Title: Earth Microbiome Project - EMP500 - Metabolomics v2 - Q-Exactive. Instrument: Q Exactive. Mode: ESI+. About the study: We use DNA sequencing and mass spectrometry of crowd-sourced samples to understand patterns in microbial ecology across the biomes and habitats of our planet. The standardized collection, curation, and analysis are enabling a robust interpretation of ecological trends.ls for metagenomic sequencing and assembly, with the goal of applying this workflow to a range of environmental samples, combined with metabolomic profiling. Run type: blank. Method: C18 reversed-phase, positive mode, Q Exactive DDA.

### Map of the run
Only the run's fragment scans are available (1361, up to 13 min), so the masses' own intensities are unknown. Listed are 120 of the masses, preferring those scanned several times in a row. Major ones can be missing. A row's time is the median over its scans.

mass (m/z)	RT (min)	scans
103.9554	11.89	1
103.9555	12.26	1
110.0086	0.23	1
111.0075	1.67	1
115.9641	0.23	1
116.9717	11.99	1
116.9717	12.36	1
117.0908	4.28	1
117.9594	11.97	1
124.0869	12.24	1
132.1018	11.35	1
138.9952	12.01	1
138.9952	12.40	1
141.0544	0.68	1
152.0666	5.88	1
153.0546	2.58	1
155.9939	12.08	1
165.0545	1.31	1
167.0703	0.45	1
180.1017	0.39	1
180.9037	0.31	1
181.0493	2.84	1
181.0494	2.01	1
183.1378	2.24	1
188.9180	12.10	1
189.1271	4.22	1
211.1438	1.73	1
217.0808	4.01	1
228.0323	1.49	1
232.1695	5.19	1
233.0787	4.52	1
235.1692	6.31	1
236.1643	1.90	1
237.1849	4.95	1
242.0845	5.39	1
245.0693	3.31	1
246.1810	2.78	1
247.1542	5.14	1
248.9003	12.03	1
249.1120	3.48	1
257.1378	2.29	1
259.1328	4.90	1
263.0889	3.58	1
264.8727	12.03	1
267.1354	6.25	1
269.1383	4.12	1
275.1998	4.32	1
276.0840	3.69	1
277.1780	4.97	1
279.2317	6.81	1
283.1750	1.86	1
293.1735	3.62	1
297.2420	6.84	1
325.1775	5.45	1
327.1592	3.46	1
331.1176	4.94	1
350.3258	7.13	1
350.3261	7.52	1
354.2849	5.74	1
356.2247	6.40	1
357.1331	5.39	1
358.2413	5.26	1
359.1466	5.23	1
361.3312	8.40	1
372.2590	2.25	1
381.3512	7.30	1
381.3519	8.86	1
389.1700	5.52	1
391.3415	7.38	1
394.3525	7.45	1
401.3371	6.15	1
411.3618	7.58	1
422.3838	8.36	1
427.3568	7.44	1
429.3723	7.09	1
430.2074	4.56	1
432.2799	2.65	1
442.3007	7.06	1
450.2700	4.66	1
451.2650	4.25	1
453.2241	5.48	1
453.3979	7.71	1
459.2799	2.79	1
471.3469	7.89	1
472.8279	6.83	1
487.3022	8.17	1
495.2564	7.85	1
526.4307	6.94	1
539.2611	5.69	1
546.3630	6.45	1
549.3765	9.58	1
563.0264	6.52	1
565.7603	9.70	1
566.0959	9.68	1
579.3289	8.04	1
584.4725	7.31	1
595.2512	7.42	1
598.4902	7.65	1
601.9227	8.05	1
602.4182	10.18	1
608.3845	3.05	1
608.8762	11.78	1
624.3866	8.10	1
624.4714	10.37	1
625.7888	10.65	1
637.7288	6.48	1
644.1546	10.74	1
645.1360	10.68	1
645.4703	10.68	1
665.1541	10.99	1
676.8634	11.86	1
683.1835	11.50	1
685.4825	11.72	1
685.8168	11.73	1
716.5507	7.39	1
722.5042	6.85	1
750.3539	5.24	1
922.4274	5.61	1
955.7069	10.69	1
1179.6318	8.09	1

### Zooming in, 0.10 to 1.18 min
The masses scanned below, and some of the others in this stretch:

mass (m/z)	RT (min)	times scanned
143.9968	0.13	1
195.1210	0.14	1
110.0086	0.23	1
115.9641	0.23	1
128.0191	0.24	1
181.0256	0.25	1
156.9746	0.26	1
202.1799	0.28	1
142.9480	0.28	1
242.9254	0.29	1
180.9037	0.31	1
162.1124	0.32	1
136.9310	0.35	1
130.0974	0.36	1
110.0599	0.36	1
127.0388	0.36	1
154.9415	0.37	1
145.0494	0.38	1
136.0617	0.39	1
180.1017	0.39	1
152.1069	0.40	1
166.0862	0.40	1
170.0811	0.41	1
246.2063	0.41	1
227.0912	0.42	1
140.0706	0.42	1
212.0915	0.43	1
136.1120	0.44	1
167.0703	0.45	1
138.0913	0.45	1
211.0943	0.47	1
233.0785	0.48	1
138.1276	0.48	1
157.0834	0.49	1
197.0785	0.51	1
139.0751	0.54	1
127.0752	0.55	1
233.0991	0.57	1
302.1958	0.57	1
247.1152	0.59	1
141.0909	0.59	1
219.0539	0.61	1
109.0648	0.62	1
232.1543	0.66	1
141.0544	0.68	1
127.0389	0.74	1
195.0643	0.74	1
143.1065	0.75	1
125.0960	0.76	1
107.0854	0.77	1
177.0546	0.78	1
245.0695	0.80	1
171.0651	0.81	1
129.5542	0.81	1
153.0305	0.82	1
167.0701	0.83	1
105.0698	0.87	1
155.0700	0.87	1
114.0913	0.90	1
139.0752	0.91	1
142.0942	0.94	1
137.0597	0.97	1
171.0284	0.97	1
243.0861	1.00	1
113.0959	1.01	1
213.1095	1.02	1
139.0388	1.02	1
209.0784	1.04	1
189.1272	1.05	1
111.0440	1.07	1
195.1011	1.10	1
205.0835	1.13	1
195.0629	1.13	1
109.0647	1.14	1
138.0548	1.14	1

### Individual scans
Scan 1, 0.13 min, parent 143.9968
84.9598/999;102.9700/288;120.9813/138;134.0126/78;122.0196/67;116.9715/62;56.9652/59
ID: Reads as inorganic or metal-containing ion.

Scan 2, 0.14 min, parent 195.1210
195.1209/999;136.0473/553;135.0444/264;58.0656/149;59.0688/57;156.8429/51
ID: Neutral losses: C3H9N to 136.0473. Best ion formula, uncertain: C11H16NO2+. What was isolated is the M+1 isotope of that ion.

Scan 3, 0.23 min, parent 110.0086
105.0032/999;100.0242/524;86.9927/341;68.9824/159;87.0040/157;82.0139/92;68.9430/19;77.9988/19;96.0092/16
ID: Reads as magnesium adduct ion (MgC3H4NO2+).

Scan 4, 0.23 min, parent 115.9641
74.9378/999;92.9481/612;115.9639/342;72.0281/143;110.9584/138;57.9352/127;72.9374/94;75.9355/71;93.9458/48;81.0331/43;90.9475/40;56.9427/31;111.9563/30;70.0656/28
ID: Reads as inorganic or metal-containing ion.

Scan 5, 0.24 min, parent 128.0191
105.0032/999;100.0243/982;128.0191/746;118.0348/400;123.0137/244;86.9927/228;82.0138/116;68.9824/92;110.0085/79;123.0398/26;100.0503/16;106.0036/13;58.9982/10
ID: Reads as magnesium adduct ion (MgC3H6NO3+).

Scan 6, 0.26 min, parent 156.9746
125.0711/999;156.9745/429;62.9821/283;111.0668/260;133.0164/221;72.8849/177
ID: Not annotated.

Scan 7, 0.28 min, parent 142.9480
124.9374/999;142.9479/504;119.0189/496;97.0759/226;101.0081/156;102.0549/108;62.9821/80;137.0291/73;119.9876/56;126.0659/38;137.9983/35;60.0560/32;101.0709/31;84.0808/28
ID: Neutral losses: H2O to 124.9374.

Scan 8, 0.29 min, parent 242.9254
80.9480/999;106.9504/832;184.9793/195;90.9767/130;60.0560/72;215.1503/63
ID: Reads as inorganic or metal-containing ion.

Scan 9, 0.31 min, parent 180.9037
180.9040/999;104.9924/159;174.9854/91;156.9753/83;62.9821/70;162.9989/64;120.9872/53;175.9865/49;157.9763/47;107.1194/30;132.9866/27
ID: Reads as inorganic or metal-containing ion.

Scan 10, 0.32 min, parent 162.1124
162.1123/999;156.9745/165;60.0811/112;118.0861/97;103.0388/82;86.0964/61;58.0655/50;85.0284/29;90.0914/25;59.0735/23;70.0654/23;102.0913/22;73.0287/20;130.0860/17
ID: Neutral losses: CH4O to 130.0860, C3H9N to 103.0388, C2H4O2 to 102.0913. Composition C7H16NO3+; not identified further.
Possible structures for C7H16NO3 [M]+ (probability): (1-carboxy-2-hydroxypropyl)-trimethylazanium, CC(O)C(C(=O)O)[N+](C)(C)C: 0.07; C[N+](C)(C)CC(=O)OCCO (in silico): 0.05; something else: 0.88

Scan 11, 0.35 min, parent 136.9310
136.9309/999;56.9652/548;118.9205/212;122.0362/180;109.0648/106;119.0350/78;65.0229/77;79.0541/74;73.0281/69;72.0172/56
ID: Neutral losses: H2O to 118.9205, HPO3 to 56.9652.

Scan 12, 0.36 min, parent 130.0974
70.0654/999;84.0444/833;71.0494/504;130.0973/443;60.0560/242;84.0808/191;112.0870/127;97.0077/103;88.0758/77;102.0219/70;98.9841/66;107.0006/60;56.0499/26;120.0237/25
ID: Composition C5H12N3O+; not identified further.
Possible structures for C5H11N3O [M+H]+ (probability): 4-guanidinobutanal, N=C(N)NCCCC=O: 0.24; 2-hydroxypyrrolidine-1-carboximidamide, N=C(N)N1CCCC1O: 0.04; something else: 0.72

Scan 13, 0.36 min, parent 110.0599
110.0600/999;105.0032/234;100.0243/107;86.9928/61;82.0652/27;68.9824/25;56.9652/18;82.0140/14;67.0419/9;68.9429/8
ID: Neutral losses: CO to 82.0652. Composition C6H8NO+; not identified further. A better scan would help confirm this.

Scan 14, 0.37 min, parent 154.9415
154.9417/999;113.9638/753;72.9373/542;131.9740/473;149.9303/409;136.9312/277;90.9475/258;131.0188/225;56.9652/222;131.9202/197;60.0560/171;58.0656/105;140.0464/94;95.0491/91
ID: Reads as inorganic or metal-containing ion.

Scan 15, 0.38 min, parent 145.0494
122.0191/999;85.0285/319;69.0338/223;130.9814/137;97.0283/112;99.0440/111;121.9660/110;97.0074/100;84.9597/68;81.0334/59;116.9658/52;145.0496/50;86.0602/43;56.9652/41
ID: Neutral losses: CH2O2 to 99.0440, C2H4O2 to 85.0285. Assigned product ions: 85.0285 C4H5O2+, 69.0338 C4H5O+. Best ion formula, uncertain: C6H9O4+. Some main peaks are unassigned, so the spectrum may be mixed.

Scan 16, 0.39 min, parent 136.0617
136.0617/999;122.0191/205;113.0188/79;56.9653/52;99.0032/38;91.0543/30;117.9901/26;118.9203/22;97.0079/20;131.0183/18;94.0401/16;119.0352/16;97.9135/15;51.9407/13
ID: Fragment formulas: 119.0352 C5H3N4+, 94.0401 C4H4N3+. Composition C5H6N5+; not identified further.

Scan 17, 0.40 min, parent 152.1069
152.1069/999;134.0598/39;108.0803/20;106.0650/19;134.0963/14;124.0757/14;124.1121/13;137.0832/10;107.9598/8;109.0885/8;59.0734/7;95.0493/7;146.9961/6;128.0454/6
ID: Neutral losses: H2O to 134.0963, CO to 124.1121, C2H4 to 124.0757, C2H6O to 106.0650. Fragments: 134.0963 C9H12N+, 124.1121 C8H14N+, 124.0757 C7H10NO+, 108.0803 C7H10N+, 106.0650 C7H8N+, 95.0493 C6H7O+. Composition C9H14NO+; not identified further.

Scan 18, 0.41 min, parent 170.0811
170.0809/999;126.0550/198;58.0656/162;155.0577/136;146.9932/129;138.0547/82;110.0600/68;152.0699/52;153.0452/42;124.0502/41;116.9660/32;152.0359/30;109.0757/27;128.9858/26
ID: Ion C8H12NO3+, likely [M+H]+ of C8H11NO3; structure open.

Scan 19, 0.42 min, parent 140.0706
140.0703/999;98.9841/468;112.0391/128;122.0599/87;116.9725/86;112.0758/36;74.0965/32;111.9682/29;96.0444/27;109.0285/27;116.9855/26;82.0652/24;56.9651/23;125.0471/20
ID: Neutral losses: H2O to 122.0599, C2H4 to 112.0391. Assigned ions: 122.0599 C7H8NO+, 112.0758 C6H10NO+, 112.0391 C5H6NO2+. Composition C7H10NO2+; not identified further.

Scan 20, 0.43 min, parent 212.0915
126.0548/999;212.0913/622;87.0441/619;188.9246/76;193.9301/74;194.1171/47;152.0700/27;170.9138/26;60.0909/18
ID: Ion C10H14NO4+, likely [M+H]+ of C10H13NO4; structure open.
Possible structures for C10H13NO4 [M+H]+ (probability): 4-(3-hydroxy-2-methyl-4-oxo-1-pyridinyl)butanoic acid, Cc1c(O)c(=O)ccn1CCCC(=O)O: 0.12; 4-[5-hydroxy-2-(hydroxymethyl)pyridin-1-ium-1-yl]butanoate, O=C([O-])CCC[n+]1cc(O)ccc1CO: 0.04; something else: 0.84

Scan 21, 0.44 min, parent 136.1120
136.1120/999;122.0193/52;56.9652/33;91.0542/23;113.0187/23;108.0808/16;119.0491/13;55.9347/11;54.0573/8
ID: Neutral losses: C2H4 to 108.0808, C2H7N to 91.0542. Composition C9H14N+; not identified further.

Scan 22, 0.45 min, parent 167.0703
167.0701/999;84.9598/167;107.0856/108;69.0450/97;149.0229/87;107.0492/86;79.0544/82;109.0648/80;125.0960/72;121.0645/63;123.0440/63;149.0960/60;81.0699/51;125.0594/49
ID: Neutral losses: C2H2O to 125.0594, CH2O2 to 121.0645, C2H4O2 to 107.0492, C3H2O3 to 81.0699. Composition C9H11O3+; not identified further.

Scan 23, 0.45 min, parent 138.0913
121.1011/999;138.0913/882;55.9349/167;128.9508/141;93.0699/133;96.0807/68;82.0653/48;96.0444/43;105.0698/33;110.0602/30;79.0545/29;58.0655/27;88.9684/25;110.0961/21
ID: Neutral losses: CH3NO to 93.0699. Peaks explained: 96.0807 C6H10N+, 96.0444 C5H6NO+, 93.0699 C7H9+, 82.0653 C5H8N+. Composition C8H12NO+; not identified further.

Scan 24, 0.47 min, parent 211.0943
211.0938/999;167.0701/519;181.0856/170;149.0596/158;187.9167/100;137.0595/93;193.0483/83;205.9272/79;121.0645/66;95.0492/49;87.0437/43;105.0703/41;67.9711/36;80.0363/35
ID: Reads as inorganic or metal-containing ion. A better scan would help confirm this.

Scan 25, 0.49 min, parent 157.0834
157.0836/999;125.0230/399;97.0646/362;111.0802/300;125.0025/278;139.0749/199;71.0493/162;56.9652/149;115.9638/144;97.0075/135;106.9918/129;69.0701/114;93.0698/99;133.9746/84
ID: Best ion formula, uncertain: C6H14NaO3+. The call may need more than this one scan.

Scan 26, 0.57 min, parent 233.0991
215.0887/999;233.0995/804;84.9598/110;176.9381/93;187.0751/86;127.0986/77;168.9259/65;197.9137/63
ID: Neutral losses: H2O to 215.0887. Formula candidates: C14H17OS+, score 0.65. Top candidate: [M+H]+ of C14H16OS.

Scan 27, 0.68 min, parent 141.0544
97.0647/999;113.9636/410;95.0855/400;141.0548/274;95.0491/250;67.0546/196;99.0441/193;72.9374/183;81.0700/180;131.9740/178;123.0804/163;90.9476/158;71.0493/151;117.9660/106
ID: Ion C7H9O3+, likely [M+H]+ of C7H8O3; structure open.

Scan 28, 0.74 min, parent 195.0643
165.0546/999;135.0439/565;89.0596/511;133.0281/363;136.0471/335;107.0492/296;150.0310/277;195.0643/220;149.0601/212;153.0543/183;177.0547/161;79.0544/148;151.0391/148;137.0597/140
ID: Neutral losses: CH2O to 165.0546, C2H2O to 153.0543, CH2O2 to 149.0601, C2H4O2 to 135.0439. Fragment formulas: 165.0546 C9H9O3+, 135.0439 C8H7O2+, 133.0281 C8H5O2+. Ion C10H11O4+, likely [M+H]+ of C10H10O4; structure open.

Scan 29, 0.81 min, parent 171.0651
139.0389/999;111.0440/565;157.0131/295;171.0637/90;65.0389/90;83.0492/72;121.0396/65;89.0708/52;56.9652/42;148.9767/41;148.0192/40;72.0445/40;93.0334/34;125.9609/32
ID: Ion C8H11O4+, likely [M+H]+ of C8H10O4; structure open.

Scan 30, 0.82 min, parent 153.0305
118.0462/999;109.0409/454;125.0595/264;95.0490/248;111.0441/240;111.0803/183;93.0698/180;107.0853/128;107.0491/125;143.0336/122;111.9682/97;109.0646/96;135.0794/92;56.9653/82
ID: Neutral losses: CO2 to 109.0409.

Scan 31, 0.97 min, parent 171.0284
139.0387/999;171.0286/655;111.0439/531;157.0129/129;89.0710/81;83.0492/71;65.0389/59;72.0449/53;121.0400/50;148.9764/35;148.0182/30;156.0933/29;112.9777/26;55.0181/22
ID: Composition C7H7O5+; not identified further.

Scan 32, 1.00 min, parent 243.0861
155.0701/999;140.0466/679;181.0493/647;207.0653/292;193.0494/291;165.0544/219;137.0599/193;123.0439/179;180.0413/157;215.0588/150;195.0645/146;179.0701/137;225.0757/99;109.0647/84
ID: Peaks explained: 207.0653 C11H11O4+, 193.0494 C10H9O4+, 181.0493 C9H9O4+, 155.0701 C8H11O3+. Ion C11H15O6+, likely [M+H]+ of C11H14O6; structure open. Class: Organooxygen compounds.
Possible structures for C11H14O6 [M+H]+ (probability): 2,3-dihydroxy-1-(4-hydroxy-3,5-dimethoxyphenyl)propan-1-one, COc1cc(C(=O)C(O)CO)cc(OC)c1O: 0.48; methyl 2-hydroxy-2-(4-hydroxy-3,5-dimethoxyphenyl)acetate, COC(=O)C(O)c1cc(OC)c(O)c(OC)c1: 0.04; something else: 0.48

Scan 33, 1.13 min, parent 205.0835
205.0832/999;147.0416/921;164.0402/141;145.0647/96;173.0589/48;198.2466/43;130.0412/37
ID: Peaks explained: 147.0416 C7H8NaO2+, 145.0647 C10H9O+. Composition C10H14NaO3+; not identified further.
Possible structures for C10H14O3 [M+Na]+ (probability): 2,2,6-trimethyl-7,7a-dihydro-3aH-1,3-benzodioxol-4-one, CC1=CC(=O)C2OC(C)(C)OC2C1: 0.08; 2,2-dimethyl-4,4a,8,8a-tetrahydro-1,3-benzodioxin-5-one, CC1(C)OCC2C(=O)C=CCC2O1: 0.05; 2,2,3a-trimethyl-4,7a-dihydro-1,3-benzodioxol-5-one, CC1(C)OC2C=CC(=O)CC2(C)O1: 0.04; 2,2,7a-trimethyl-3a,4-dihydro-1,3-benzodioxol-5-one, CC1(C)OC2CC(=O)C=CC2(C)O1: 0.04; something else: 0.79

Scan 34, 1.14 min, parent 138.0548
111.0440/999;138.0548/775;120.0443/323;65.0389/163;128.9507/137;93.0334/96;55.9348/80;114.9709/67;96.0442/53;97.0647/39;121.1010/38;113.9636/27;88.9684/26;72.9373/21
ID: Composition C7H8NO2+; not identified further.

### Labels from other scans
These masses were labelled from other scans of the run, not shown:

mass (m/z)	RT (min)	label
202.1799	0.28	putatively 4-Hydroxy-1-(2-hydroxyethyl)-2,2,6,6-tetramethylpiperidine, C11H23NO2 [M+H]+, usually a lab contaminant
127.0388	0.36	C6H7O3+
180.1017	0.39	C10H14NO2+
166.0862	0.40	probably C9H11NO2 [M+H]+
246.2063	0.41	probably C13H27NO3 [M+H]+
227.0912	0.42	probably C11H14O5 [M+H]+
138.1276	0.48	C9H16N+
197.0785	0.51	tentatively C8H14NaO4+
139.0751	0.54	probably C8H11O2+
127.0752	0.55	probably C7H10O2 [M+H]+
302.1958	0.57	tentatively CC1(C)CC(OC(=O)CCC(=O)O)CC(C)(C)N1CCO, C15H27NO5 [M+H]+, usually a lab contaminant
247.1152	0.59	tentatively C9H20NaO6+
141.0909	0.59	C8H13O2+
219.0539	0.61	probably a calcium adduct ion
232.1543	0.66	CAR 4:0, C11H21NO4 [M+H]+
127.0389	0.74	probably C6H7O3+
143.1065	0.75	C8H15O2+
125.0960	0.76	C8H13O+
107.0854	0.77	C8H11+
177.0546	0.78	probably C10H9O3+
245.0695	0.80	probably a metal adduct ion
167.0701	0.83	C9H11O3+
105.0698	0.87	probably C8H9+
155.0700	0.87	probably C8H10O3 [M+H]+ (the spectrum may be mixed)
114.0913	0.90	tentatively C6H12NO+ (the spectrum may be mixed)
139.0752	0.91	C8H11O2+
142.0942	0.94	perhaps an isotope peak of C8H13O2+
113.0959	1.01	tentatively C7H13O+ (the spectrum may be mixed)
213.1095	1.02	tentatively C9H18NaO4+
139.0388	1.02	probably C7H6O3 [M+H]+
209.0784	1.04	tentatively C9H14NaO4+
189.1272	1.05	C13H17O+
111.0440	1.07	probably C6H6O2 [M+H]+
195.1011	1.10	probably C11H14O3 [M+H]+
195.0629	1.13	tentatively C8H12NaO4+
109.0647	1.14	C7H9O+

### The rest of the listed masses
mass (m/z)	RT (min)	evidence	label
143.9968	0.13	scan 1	probably an inorganic or metal-containing ion
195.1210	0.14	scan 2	perhaps an isotope peak of C11H16NO2+
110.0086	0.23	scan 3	probably a magnesium adduct ion
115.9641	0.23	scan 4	probably an inorganic or metal-containing ion
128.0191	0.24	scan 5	probably a magnesium adduct ion
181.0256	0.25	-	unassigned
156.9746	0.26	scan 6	unassigned
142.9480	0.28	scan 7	unassigned
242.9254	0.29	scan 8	probably an inorganic or metal-containing ion
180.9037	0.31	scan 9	probably an inorganic or metal-containing ion
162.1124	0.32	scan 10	C7H16NO3+
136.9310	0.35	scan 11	unassigned
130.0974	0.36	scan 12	C5H12N3O+
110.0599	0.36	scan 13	probably C6H8NO+
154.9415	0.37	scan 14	probably an inorganic or metal-containing ion
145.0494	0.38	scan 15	tentatively C6H9O4+ (the spectrum may be mixed)
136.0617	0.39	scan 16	probably C5H6N5+
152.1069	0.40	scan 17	C9H14NO+
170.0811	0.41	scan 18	probably C8H11NO3 [M+H]+
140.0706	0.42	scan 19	probably C7H10NO2+
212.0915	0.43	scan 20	probably C10H13NO4 [M+H]+
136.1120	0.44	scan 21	probably C9H14N+
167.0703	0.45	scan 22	C9H11O3+
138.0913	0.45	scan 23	probably C8H12NO+
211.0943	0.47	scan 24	probably an inorganic or metal-containing ion
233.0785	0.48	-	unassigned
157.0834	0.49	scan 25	tentatively C6H14NaO3+
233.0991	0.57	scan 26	unassigned
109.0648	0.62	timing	probably [M+H-H2O]+ of the molecule that gives 127.0752 (C7H10O2)
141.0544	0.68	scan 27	probably C7H8O3 [M+H]+
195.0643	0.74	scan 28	probably C10H10O4 [M+H]+
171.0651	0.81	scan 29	probably C8H10O4 [M+H]+
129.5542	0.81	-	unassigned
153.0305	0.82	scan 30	unassigned
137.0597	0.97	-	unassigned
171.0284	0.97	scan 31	probably C7H7O5+
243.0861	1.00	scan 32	probably C11H14O6 [M+H]+
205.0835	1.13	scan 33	C10H14NaO3+
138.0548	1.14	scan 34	C7H8NO2+

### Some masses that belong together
- At 0.55 min, 2 masses probably come from one molecule, C7H10O2: 127.0752 [M+H]+ and 109.0648 [M+H-H2O]+.